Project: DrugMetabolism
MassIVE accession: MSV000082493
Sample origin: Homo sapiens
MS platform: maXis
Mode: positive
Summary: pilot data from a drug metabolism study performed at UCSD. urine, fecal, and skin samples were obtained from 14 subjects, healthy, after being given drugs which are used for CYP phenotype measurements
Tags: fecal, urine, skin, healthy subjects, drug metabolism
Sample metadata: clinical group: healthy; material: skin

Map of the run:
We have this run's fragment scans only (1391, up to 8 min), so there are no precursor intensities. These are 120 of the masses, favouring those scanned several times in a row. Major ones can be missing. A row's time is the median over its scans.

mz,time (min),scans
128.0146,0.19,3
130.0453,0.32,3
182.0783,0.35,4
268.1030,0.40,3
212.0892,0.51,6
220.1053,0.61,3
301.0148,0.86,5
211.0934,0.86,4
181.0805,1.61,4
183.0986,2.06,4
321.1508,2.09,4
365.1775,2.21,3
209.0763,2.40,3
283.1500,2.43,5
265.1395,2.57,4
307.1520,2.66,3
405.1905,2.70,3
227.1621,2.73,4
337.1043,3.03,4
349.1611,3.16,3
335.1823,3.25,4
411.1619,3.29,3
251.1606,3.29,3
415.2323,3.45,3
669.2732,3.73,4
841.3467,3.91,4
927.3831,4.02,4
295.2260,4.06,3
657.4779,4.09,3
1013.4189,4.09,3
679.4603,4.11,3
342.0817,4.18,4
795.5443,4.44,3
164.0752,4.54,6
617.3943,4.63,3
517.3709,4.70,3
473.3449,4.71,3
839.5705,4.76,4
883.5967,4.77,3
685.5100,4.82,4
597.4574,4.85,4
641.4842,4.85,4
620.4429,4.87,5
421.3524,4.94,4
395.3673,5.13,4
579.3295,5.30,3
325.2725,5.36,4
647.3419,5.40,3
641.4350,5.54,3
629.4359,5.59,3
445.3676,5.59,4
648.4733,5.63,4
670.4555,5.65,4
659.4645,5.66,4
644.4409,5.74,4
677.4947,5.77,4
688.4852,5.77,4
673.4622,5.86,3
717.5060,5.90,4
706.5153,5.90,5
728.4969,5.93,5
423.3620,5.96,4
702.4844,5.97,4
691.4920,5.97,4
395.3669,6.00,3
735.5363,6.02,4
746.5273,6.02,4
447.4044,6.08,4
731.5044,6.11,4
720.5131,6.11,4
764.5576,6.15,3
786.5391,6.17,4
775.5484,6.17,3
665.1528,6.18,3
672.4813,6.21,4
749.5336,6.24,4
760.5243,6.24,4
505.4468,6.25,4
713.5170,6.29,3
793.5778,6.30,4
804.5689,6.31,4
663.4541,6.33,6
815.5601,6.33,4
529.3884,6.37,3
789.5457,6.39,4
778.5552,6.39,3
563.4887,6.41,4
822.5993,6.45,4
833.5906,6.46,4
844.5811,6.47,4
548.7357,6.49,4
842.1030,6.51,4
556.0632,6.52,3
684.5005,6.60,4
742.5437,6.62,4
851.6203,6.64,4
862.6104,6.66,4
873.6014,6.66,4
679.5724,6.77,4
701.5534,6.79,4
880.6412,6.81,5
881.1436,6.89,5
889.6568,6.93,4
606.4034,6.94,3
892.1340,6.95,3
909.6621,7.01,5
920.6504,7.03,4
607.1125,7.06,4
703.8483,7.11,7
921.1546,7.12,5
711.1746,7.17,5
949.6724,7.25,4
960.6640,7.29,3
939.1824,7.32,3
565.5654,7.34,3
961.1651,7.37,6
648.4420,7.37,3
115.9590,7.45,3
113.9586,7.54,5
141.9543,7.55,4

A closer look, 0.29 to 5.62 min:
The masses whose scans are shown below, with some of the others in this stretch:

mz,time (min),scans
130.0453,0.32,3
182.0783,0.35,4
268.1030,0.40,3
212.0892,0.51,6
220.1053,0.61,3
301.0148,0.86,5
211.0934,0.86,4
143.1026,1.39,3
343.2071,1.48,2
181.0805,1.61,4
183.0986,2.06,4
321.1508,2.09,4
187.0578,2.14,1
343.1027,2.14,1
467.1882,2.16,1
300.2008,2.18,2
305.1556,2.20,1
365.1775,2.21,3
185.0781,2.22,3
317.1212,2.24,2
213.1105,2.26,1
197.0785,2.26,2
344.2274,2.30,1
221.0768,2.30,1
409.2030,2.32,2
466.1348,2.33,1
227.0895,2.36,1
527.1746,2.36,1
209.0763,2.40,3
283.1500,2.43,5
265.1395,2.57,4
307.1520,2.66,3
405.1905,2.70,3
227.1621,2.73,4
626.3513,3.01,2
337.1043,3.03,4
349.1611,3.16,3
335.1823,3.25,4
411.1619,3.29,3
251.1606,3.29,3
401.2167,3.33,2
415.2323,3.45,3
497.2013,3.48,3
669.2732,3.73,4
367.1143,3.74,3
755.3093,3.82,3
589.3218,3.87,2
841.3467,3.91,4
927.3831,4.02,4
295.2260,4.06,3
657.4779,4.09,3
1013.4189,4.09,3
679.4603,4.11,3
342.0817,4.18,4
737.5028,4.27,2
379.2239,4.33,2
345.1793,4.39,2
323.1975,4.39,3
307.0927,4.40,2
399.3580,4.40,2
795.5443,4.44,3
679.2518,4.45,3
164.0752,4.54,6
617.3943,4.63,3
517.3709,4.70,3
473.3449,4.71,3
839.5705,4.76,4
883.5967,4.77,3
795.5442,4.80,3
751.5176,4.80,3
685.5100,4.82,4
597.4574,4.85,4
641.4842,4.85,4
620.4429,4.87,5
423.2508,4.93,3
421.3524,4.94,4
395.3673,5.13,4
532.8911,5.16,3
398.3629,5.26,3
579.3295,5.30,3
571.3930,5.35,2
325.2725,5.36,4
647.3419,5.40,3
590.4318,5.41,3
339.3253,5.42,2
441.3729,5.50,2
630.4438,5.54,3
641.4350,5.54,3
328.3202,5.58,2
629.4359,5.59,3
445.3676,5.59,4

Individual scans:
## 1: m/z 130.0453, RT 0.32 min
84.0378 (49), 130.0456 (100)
Formula only (level 4): ion C6H6F2N+; adduct uncertain.

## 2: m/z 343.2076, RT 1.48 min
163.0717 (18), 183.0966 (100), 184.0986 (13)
Composition C16H32NaO6+; not identified further.
Peak formulas, by exact mass: 183.0966 C8H16NaO3+

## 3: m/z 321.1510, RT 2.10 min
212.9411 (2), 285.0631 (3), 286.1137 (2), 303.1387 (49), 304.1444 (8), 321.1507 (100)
Mass differences fit H2O to 303.1387.

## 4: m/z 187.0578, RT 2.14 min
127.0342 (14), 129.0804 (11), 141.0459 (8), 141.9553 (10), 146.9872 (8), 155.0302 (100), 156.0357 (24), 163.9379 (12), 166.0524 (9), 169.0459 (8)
Ion formula probably C8H11O5+. A better scan would help confirm this. Much of the strong signal is not assigned to this ion.

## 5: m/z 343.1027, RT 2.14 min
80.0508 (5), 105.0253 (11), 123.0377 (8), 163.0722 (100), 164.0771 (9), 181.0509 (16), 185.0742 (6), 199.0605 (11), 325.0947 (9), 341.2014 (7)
Composition C15H19O9+; not identified further. A better scan would help confirm this. Much of the strong signal is not assigned to this ion.

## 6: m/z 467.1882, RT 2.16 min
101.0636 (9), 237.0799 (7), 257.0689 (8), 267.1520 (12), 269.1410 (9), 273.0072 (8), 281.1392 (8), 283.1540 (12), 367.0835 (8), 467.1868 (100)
Ion formula probably C21H32NaO10+. This ion alone may not settle the call.

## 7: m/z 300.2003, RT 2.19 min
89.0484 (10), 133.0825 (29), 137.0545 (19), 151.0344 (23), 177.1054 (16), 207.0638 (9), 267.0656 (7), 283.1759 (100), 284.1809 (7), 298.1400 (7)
Likely Hexaethylene glycol, OCCOCCOCCOCCOCCOCCO (C12H26O7, [M+NH4]+). A better scan would help confirm this.
Possible structures for C12H26O7 [M+NH4]+ (probability): Hexaethylene glycol, OCCOCCOCCOCCOCCOCCO, p=0.80; not listed, p=0.20
Peak formulas, by exact mass: 283.1759 C12H27O7+ (NH3 lost)

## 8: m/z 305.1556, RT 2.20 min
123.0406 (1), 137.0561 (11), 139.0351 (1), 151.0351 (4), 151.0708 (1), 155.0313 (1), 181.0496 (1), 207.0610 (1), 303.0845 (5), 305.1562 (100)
Comes out with scan 7, and together they fit one molecule, C12H26O7, as [M+NH4]+ there and [M+Na]+ here. [M+Na]+ of C12H26O7; best candidate, uncertain: Hexaethylene glycol, OCCOCCOCCOCCOCCOCCO. This ion alone may not settle the call.

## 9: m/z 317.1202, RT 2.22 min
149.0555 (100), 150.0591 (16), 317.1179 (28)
Composition C14H21O8+; not identified further. A better scan would help confirm this. Much of the strong signal is not assigned to this ion.

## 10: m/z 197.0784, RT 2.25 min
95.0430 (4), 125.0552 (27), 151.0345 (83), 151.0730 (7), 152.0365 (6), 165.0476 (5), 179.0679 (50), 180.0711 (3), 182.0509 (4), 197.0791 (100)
Composition C10H13O4+; not identified further. A better scan would help confirm this.

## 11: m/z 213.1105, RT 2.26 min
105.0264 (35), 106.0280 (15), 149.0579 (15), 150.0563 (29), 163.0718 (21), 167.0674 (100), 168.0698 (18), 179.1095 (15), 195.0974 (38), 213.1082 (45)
Composition C11H17O4+; not identified further. A better scan would help confirm this. Much of the strong signal is not assigned to this ion.

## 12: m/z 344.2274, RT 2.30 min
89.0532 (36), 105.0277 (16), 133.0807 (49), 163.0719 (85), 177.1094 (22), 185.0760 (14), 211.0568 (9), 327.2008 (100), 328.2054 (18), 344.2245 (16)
Composition C14H34NO8+; not identified further. A better scan would help confirm this. Much of the strong signal is not assigned to this ion.

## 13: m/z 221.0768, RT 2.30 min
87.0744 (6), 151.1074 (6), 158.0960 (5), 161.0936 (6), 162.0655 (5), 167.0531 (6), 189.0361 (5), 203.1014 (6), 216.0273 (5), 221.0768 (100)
Composition C10H14NaO4+; not identified further. This ion alone may not settle the call.

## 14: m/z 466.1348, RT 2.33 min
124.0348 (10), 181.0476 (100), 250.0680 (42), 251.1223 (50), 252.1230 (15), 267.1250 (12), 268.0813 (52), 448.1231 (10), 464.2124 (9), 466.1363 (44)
Ion formula probably C21H24NO11+.
Peak formulas, by exact mass: 181.0476 C9H9O4+; 250.0680 C12H12NO5+; 268.0813 C12H14NO6+; 448.1231 C21H22NO10+ (H2O lost); 466.1363 precursor

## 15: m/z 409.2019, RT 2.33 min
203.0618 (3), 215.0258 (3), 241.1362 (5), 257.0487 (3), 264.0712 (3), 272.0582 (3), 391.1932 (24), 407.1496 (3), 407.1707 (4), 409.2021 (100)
Not annotated.

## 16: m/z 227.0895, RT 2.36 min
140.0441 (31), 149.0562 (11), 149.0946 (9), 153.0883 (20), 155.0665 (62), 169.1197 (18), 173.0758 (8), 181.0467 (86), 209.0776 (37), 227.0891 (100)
C11H15O5+; most likely C11H14O5 as [M+H]+. No structure assigned. Much of the strong signal is not assigned to this ion.

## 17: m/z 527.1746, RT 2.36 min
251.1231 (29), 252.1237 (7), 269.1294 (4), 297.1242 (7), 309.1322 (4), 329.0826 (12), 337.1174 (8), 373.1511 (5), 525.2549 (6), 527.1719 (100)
Ion formula probably C24H31O13+. A better scan would help confirm this.

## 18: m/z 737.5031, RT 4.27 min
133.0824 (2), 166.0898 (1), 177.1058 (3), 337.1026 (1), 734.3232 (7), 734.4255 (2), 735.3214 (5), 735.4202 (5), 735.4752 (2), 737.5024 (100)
Composition C36H74NaO13+; not identified further. This ion alone may not settle the call.

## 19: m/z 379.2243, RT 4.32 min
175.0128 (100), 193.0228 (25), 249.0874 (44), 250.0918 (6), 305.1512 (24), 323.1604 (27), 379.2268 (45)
Mass differences fit C4H8 to 323.1604.

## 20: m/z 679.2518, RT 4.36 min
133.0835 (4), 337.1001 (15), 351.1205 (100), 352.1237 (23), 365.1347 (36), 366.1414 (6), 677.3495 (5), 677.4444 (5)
Ion formula probably C38H40NaO10+.

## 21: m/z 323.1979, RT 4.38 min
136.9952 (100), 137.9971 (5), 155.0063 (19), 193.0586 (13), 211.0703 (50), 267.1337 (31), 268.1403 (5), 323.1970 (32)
Ion formula probably C15H32O5P+. A better scan would help confirm this. Much of the strong signal is not assigned to this ion.

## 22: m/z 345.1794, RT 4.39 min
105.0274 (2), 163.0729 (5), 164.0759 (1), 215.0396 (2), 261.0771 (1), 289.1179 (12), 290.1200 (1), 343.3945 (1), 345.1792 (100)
C19H25N2O4+; most likely C19H24N2O4 as [M+H]+. No structure assigned. A better scan would help confirm this.
Peak formulas, by exact mass: 105.0274 C2H5N2O3+; 289.1179 C15H17N2O4+ (C4H8 lost); 345.1792 precursor

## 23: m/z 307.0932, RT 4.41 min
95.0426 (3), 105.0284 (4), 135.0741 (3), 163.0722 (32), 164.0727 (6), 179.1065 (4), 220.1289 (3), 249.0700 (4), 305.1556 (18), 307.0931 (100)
Ion formula probably C17H16NaO4+. A better scan would help confirm this.

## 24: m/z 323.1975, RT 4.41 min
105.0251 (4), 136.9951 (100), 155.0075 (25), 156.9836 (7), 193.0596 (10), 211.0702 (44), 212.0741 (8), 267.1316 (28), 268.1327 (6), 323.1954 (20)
Ion formula probably C15H32O5P+. A better scan would help confirm this. Much of the strong signal is not assigned to this ion.

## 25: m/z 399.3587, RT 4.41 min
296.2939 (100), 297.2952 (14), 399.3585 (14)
Likely pendecamaine, CCCCCCCCCCCCCCCC(=O)NCCC[N+](C)(C)CC(=O)[O-] or a close isomer (C23H46N2O3, [M+H]+). A better scan would help confirm this.
Peak formulas, by exact mass: 296.2939 C19H38NO+; 399.3585 precursor

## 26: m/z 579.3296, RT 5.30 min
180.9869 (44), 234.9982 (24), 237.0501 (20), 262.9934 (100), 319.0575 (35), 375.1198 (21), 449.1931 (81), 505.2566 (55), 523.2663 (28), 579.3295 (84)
Ion formula probably C28H52O10P+.
Peak formulas, by exact mass: 180.9869 C4H6O6P+; 234.9982 C7H8O7P+; 237.0501 C8H14O6P+; 262.9934 C8H8O8P+; 449.1931 C20H34O9P+; 505.2566 C24H42O9P+ (C4H10O lost); 523.2663 C24H44O10P+ (C4H8 lost); 579.3295 precursor

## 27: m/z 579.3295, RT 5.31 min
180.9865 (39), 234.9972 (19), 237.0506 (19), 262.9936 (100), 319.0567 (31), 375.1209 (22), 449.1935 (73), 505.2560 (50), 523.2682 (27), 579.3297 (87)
Ion formula probably C28H52O10P+.
Peak formulas, by exact mass: 234.9972 C7H8O7P+; 237.0506 C8H14O6P+; 449.1935 C20H34O9P+; 505.2560 C24H42O9P+ (C4H10O lost); 523.2682 C24H44O10P+ (C4H8 lost); 579.3297 precursor

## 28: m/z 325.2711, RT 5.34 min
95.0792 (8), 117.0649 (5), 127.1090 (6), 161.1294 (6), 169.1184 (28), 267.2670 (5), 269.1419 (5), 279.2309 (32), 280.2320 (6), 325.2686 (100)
Ion formula probably C20H37O3+. A better scan would help confirm this.

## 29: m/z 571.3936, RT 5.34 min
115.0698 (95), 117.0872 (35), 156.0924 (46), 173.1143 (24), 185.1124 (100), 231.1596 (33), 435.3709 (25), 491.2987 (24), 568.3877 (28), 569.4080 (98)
Unassigned.

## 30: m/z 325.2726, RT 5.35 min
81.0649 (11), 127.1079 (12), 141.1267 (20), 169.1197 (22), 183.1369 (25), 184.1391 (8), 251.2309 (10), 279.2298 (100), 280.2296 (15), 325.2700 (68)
C20H37O3+; most likely C20H36O3 as [M+H]+. No structure assigned.
Peak formulas, by exact mass: 141.1267 C9H17O+; 169.1197 C10H17O2+; 183.1369 C11H19O2+; 279.2298 C18H31O2+ (C2H6O lost); 325.2700 precursor

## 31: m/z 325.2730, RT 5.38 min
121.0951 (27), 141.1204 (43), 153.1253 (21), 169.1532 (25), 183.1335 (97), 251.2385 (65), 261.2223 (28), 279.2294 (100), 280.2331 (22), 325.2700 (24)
C20H37O3+; most likely C20H36O3 as [M+H]+. No structure assigned.

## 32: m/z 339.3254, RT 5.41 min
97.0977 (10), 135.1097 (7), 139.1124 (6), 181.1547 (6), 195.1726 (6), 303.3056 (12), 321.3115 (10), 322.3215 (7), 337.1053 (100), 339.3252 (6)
Ion formula probably C22H43O2+. Much of the strong signal is not assigned to this ion.

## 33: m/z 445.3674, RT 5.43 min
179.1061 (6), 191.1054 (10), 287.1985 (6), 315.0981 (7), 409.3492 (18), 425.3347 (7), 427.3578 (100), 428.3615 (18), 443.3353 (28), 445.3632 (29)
Ion formula probably C29H49O3+.
Peak formulas, by exact mass: 179.1061 C11H15O2+; 191.1054 C12H15O2+; 287.1985 C19H27O2+; 427.3578 C29H47O2+ (H2O lost); 445.3632 precursor

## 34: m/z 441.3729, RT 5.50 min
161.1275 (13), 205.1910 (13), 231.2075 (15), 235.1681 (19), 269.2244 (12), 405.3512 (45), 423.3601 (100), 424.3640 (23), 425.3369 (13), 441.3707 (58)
C30H49O2+; most likely C30H48O2 as [M+H]+. No structure assigned.
Peak formulas, by exact mass: 231.2075 C17H27+; 235.1681 C15H23O2+; 269.2244 C20H29+; 405.3512 C30H45+ (2 H2O lost); 423.3601 C30H47O+ (H2O lost); 425.3369 C29H45O2+ (CH4 lost); 441.3707 precursor

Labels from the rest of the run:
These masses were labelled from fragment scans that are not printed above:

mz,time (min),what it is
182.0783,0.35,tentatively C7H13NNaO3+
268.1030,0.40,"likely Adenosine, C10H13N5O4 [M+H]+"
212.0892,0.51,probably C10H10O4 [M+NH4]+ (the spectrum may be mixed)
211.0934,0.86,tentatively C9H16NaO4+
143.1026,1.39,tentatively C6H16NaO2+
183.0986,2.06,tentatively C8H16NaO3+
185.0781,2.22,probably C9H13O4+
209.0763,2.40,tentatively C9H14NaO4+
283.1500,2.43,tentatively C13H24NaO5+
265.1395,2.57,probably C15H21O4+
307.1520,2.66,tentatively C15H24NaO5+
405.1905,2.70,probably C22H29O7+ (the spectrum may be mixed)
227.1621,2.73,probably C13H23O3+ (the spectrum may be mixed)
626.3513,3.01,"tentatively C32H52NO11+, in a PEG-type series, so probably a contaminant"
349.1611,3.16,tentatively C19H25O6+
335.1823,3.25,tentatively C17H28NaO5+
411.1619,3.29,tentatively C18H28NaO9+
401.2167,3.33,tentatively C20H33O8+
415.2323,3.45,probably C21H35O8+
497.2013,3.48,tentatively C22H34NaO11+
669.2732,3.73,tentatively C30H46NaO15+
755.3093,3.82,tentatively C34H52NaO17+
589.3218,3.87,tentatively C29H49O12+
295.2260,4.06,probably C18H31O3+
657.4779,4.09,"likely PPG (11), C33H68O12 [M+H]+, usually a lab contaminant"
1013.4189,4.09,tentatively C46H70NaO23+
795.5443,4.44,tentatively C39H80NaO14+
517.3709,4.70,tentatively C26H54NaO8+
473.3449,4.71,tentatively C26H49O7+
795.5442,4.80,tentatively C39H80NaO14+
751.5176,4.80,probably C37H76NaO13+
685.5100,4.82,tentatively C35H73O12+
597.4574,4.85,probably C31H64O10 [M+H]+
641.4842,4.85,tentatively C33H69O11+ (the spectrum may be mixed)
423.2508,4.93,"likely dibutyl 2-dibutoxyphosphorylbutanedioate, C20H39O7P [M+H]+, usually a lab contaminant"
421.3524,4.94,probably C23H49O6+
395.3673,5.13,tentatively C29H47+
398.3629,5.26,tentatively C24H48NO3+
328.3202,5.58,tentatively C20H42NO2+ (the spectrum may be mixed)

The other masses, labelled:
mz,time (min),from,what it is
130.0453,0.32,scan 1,C6H6F2N+
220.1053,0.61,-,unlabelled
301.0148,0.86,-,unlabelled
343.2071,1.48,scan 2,C16H32NaO6+
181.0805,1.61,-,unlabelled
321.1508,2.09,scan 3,unlabelled
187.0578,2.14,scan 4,tentatively C8H11O5+ (the spectrum may be mixed)
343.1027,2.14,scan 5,probably C15H19O9+ (the spectrum may be mixed)
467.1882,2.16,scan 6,tentatively C21H32NaO10+
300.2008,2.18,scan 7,"likely Hexaethylene glycol, C12H26O7 [M+NH4]+, usually a lab contaminant"
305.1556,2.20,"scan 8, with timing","probably [M+Na]+ of the molecule that gives 300.2008 (likely Hexaethylene glycol), usually a lab contaminant"
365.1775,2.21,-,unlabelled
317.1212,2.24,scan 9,probably C14H21O8+ (the spectrum may be mixed)
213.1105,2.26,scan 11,probably C11H17O4+ (the spectrum may be mixed)
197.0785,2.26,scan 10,probably C10H13O4+
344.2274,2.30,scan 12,probably C14H34NO8+ (the spectrum may be mixed)
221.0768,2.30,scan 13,probably C10H14NaO4+
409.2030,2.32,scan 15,unlabelled
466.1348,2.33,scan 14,tentatively C21H24NO11+
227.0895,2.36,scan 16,probably C11H14O5 [M+H]+ (the spectrum may be mixed)
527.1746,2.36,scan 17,tentatively C24H31O13+
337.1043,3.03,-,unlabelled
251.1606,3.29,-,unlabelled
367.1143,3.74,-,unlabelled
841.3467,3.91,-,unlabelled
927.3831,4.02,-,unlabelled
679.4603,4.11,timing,"probably [M+Na]+ of the molecule that gives 657.4779 (likely PPG (11)), usually a lab contaminant"
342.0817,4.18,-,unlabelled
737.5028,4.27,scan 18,probably C36H74NaO13+
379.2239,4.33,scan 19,unlabelled
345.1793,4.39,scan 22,probably C19H24N2O4 [M+H]+
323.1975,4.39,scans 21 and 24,tentatively C15H32O5P+ (the spectrum may be mixed)
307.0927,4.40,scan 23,tentatively C17H16NaO4+
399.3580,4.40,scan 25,"likely pendecamaine or an isomer, C23H46N2O3 [M+H]+, usually a lab contaminant"
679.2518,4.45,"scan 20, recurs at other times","tentatively C38H40NaO10+ (perhaps background, or a peak's tail)"
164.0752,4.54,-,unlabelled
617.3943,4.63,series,"probably a PEG-type polymer or detergent, in a series with steps of C2H4O"
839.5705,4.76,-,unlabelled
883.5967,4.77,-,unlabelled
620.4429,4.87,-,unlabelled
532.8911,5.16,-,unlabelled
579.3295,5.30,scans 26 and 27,tentatively C28H52O10P+
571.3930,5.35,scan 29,unlabelled
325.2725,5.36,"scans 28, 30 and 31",probably C20H36O3 [M+H]+
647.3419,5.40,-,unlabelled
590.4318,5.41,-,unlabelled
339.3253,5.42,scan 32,tentatively C22H43O2+ (the spectrum may be mixed)
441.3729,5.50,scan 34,probably C30H48O2 [M+H]+
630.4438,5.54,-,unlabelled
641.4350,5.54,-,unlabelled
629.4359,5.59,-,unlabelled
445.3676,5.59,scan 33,tentatively C29H49O3+

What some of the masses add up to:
- At 2.18 min, 2 masses probably come from one molecule, likely Hexaethylene glycol (C12H26O7), usually a lab contaminant: 300.2008 [M+NH4]+ and 305.1556 [M+Na]+.
- At 4.09 min, 2 masses probably come from one molecule, likely PPG (11) (C33H68O12), usually a lab contaminant: 657.4779 [M+H]+ and 679.4603 [M+Na]+.